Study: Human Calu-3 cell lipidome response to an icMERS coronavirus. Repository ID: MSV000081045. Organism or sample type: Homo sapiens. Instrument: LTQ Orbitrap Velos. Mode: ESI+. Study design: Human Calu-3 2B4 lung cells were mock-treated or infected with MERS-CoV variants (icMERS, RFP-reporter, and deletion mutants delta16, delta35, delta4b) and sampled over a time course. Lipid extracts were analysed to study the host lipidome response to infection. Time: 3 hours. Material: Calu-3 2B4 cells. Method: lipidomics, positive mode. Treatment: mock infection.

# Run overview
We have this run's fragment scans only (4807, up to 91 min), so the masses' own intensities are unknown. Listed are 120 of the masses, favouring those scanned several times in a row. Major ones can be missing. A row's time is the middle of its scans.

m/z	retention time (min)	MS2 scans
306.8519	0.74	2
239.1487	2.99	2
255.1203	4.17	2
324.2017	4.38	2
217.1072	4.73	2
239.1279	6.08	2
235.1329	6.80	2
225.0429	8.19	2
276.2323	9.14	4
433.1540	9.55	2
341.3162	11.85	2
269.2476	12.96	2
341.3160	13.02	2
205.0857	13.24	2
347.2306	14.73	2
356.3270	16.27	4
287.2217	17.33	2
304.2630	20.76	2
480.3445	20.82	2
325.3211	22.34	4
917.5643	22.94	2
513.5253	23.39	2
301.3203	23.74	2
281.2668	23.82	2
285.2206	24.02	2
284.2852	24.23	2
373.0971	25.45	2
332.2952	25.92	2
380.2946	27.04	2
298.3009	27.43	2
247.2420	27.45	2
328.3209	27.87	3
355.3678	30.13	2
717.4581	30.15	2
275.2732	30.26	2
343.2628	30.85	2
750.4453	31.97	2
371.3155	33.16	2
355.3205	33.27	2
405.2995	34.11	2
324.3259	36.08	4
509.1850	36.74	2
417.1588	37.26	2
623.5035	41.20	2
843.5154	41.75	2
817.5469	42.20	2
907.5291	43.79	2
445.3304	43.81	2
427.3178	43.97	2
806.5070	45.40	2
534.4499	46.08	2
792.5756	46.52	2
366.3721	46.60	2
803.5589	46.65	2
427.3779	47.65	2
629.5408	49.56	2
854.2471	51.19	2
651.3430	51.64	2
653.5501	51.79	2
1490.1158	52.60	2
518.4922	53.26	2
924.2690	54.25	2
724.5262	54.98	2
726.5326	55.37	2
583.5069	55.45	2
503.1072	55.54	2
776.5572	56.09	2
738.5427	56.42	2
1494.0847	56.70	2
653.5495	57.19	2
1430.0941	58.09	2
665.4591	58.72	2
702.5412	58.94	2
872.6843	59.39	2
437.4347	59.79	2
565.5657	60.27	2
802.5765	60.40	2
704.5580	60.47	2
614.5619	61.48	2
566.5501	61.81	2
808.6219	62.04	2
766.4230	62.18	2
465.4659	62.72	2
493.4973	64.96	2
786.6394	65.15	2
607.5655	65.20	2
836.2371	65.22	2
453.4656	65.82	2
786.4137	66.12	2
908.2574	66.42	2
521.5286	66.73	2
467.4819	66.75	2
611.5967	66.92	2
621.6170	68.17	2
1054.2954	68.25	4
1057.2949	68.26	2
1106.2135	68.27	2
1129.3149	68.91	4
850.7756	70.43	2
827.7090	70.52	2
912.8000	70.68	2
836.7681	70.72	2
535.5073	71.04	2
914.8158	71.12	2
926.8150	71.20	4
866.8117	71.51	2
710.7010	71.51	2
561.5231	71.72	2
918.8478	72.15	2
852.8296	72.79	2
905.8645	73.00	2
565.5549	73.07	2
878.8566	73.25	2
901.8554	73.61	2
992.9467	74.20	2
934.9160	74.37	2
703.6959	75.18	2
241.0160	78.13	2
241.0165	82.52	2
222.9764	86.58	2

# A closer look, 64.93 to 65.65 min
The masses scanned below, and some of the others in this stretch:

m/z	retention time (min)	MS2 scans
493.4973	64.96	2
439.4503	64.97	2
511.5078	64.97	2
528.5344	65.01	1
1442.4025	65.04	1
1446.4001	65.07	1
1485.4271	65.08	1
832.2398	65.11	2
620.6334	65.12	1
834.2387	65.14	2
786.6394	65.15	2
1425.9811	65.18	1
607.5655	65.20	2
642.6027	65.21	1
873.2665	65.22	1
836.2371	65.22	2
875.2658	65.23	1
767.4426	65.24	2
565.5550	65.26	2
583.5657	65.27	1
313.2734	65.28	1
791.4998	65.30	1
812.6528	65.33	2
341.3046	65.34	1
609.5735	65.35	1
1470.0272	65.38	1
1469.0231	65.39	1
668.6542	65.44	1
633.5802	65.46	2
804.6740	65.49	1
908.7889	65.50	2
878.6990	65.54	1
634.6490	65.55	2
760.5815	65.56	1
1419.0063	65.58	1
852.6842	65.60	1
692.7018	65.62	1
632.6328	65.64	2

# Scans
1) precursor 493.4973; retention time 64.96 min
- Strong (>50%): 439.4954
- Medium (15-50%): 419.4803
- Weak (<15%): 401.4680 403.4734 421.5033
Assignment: Ion formula probably C33H65O2+. This scan alone may not settle the call. Some main peaks are unassigned, so the spectrum may be mixed.

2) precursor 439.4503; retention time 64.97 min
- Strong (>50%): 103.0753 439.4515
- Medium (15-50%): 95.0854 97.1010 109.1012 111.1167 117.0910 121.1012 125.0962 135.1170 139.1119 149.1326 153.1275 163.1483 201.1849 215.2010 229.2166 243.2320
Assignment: Ion formula C29H59O2+; adduct and structure open. Likely class: Fatty Acyls.
Peaks: 95.0854 C7H11+; 97.1010 C7H13+; 103.0753 C5H11O2+; 109.1012 C8H13+; 111.1167 C8H15+; 117.0910 C6H13O2+; 121.1012 C9H13+; 125.0962 C8H13O+; 135.1170 C10H15+; 139.1119 C9H15O+; 149.1326 C11H17+; 153.1275 C10H17O+; 163.1483 C12H19+; 201.1849 C12H25O2+; 215.2010 C13H27O2+; 229.2166 C14H29O2+; 243.2320 C15H31O2+; 439.4515 C29H59O2+ (precursor)

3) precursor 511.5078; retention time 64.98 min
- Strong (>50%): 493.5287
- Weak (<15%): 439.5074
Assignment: Ion formula C33H67O3+; adduct and structure open. This scan alone may not settle the call. Some main peaks are unassigned, so the spectrum may be mixed.

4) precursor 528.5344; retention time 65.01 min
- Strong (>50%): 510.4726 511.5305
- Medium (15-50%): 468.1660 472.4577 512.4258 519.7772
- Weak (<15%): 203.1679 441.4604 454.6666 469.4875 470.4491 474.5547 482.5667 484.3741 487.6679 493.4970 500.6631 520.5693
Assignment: Ion formula probably C33H70NO3+.

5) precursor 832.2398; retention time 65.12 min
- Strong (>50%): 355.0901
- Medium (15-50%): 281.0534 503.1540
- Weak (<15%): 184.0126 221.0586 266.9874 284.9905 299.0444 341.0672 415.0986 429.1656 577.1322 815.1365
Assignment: Reads as siloxane background ion. This scan alone may not settle the call.

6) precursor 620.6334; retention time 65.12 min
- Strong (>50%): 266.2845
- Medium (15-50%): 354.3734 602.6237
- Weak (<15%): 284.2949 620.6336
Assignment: Ion formula C41H82NO2+; adduct and structure open. Likely class: Sphingolipids.
Possible structures for C41H81NO2 [M+H]+ (probability): CCCCCCCCCCCCCC=CC(O)C(C)NC(=O)CCCCCCCCCCCCCCCCCCCCCC (in silico) 0.21; other 0.79
Peaks: 266.2845 C18H36N+; 284.2949 C18H38NO+; 354.3734 C23H48NO+; 602.6237 C41H80NO+; 620.6336 C41H82NO2+ (precursor)

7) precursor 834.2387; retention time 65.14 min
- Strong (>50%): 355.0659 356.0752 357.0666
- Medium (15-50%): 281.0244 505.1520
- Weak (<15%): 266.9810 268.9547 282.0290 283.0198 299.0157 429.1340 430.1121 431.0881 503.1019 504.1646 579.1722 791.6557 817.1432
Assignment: Reads as siloxane background ion. This scan alone may not settle the call.

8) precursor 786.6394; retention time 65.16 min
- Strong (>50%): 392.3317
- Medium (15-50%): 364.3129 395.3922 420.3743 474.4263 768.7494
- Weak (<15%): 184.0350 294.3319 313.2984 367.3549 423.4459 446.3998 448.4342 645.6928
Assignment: Tentatively the lipid PE O-40:2 (C45H88NO7P, [M+H]+). This scan alone may not settle the call.
Peaks: 392.3317 C28H42N+

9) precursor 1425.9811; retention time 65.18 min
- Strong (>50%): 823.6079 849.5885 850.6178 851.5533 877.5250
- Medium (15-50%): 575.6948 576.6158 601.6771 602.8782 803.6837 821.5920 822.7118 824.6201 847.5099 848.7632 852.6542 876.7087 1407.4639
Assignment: Ion formula probably C79H143O17P2+. Another ion of the same compound would help confirm this. Some main peaks are unassigned, so the spectrum may be mixed.

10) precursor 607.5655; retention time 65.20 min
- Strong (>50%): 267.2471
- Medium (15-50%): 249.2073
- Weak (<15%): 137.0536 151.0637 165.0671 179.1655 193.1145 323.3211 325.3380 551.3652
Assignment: Ion formula C39H75O4+; adduct and structure open. This scan alone may not settle the call.

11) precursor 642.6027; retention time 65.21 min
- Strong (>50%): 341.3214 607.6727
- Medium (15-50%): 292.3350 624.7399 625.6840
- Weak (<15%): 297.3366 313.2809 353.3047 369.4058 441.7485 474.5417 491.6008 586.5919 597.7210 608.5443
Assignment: Ion formula probably C39H80NO5+.

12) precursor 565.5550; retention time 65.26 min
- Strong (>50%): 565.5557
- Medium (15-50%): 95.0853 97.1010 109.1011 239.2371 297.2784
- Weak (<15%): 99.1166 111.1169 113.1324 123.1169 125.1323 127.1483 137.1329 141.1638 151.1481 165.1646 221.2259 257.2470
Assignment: Ion formula probably C37H73O3+. Another ion of the same compound would help confirm this.
Peaks: 95.0853 C7H11+; 97.1010 C7H13+; 99.1166 C7H15+; 109.1011 C8H13+; 111.1169 C8H15+; 113.1324 C8H17+; 123.1169 C9H15+; 125.1323 C9H17+; 127.1483 C9H19+; 137.1329 C10H17+; 141.1638 C10H21+; 151.1481 C11H19+; 165.1646 C12H21+; 221.2259 C16H29+; 239.2371 C16H31O+; 257.2470 C16H33O2+; 297.2784 C19H37O2+; 565.5557 C37H73O3+ (precursor)

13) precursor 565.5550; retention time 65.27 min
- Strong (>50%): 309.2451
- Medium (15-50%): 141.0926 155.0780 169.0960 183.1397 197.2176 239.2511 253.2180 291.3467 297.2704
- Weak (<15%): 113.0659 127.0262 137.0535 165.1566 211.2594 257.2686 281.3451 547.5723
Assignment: Ion formula probably C37H73O3+. Another ion of the same compound would help confirm this.

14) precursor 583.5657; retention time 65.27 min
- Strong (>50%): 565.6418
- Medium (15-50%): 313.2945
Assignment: Ion formula probably C37H75O4+. This scan alone may not settle the call. Some main peaks are unassigned, so the spectrum may be mixed.

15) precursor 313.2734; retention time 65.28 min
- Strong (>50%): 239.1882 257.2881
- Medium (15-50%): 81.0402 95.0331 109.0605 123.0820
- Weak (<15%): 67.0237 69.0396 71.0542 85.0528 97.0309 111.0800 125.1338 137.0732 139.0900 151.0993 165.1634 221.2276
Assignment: Ion formula probably C19H37O3+. Some main peaks are unassigned, so the spectrum may be mixed.

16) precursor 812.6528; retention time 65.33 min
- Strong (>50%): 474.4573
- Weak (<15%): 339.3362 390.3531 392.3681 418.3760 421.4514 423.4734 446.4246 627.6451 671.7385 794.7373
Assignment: Ion formula C47H91NO7P+; adduct and structure open. Likely class: Glycerophospholipids. This scan alone may not settle the call.

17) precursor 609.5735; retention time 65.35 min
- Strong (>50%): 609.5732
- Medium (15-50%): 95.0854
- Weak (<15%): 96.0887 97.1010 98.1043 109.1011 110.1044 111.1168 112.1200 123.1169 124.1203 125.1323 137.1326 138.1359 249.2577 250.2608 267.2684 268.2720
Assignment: By mass alone: 137.1326 C10H17+, 125.1323 C9H17+, 123.1169 C9H15+, 111.1168 C8H15+, 109.1011 C8H13+, 97.1010 C7H13+, 95.0854 C7H11+. No confident formula. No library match.

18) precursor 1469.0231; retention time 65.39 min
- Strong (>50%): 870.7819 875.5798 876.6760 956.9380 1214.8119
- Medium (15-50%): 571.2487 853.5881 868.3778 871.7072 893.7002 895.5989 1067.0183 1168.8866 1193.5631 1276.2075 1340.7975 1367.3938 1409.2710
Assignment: Ion formula probably C81H148NO17P2+. This scan alone may not settle the call. Some main peaks are unassigned, so the spectrum may be mixed.

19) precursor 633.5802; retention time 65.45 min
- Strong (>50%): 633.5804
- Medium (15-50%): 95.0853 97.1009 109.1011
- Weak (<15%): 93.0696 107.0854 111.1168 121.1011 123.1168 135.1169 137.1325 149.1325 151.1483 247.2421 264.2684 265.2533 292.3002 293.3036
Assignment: Ion formula probably C41H77O4+.
Peaks: 93.0696 C7H9+; 95.0853 C7H11+; 97.1009 C7H13+; 107.0854 C8H11+; 109.1011 C8H13+; 111.1168 C8H15+; 121.1011 C9H13+; 123.1168 C9H15+; 135.1169 C10H15+; 137.1325 C10H17+; 149.1325 C11H17+; 151.1483 C11H19+; 247.2421 C18H31+; 265.2533 C18H33O+; 633.5804 C41H77O4+ (precursor)

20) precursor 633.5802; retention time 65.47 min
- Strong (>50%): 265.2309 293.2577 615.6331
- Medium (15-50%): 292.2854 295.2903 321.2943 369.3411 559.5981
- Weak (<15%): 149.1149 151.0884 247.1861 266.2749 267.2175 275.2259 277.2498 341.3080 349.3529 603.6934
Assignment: Ion formula probably C41H77O4+. This scan alone may not settle the call.

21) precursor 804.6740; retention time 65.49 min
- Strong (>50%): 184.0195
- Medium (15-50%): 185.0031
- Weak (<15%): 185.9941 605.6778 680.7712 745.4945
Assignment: Ion formula probably C46H93NO7P+. The selected precursor is its M+2 isotope peak.

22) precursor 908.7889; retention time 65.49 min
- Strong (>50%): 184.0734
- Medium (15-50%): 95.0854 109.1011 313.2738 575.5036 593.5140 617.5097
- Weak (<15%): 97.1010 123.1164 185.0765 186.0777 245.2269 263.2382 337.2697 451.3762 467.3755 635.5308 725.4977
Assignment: By mass alone: 123.1164 C9H15+, 109.1011 C8H13+, 97.1010 C7H13+, 95.0854 C7H11+. No confident formula. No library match.

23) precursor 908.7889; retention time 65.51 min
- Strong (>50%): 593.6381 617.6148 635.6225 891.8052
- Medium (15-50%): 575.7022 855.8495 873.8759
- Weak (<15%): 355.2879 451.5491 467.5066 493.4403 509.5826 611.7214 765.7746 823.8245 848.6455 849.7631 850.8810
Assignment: Ion formula probably C55H106NO8+. This scan alone may not settle the call. Some main peaks are unassigned, so the spectrum may be mixed.

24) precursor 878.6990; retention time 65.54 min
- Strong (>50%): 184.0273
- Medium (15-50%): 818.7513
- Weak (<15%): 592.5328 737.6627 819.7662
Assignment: Ion formula probably C52H97NO7P+. This scan alone may not settle the call.

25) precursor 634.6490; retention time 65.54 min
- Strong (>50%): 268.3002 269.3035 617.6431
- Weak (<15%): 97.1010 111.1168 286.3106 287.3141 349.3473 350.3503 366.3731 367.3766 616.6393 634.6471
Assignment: Ion C42H84NO2+, likely [M+H]+ of C42H83NO2; structure open.

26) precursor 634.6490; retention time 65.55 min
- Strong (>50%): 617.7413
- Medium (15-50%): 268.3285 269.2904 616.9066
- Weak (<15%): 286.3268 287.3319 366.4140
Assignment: Ion formula probably C42H84NO2+. Some main peaks are unassigned, so the spectrum may be mixed.

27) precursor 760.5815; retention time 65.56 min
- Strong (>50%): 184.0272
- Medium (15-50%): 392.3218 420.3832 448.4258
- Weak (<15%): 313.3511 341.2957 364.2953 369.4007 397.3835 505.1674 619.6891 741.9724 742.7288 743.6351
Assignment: Ion formula probably C42H83NO8P+. This scan alone may not settle the call.

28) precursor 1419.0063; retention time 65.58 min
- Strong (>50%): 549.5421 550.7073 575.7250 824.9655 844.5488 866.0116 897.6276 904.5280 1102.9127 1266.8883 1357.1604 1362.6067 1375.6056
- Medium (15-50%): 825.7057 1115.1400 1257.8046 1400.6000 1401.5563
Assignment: Ion formula probably C77H146NO17P2+. This scan alone may not settle the call. Some main peaks are unassigned, so the spectrum may be mixed.

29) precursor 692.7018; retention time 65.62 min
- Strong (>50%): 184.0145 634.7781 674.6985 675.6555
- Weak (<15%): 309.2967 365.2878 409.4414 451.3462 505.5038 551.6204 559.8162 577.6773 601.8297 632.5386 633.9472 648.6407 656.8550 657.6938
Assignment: Reads as inorganic or metal-containing ion.

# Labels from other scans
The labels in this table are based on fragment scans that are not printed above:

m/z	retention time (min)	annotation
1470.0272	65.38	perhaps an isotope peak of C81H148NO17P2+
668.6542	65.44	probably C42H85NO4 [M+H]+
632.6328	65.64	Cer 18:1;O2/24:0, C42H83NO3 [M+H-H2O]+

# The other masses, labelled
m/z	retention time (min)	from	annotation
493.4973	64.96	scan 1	tentatively C33H65O2+ (the spectrum may be mixed)
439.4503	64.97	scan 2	C29H59O2+
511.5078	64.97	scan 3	probably C33H67O3+ (the spectrum may be mixed)
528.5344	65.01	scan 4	tentatively C33H70NO3+
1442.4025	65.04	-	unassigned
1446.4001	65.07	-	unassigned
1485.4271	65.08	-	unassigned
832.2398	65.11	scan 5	probably a siloxane background ion
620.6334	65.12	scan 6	C41H82NO2+
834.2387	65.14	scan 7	probably a siloxane background ion
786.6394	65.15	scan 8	tentatively PE O-40:2, C45H88NO7P [M+H]+
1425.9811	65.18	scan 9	tentatively C79H143O17P2+ (the spectrum may be mixed)
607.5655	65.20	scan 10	probably C39H75O4+
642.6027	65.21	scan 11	tentatively C39H80NO5+
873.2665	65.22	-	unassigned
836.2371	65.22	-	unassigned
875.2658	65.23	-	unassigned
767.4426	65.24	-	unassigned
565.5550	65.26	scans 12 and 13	tentatively C37H73O3+
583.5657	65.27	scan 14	tentatively C37H75O4+ (the spectrum may be mixed)
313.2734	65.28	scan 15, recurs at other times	tentatively C19H37O3+ (the spectrum may be mixed) (perhaps background, or a peak's tail)
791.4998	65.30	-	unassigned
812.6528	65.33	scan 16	probably C47H91NO7P+
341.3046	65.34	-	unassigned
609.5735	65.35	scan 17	unassigned
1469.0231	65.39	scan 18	tentatively C81H148NO17P2+ (the spectrum may be mixed)
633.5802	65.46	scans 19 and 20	tentatively C41H77O4+
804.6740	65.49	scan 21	perhaps an isotope peak of C46H93NO7P+
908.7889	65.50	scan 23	tentatively C55H106NO8+ (the spectrum may be mixed)
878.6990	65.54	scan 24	tentatively C52H97NO7P+
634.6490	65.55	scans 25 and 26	probably C42H83NO2 [M+H]+
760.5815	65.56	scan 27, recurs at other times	tentatively C42H83NO8P+ (perhaps background, or a peak's tail)
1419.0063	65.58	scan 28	tentatively C77H146NO17P2+ (the spectrum may be mixed)
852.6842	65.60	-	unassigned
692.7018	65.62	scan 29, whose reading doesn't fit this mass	unassigned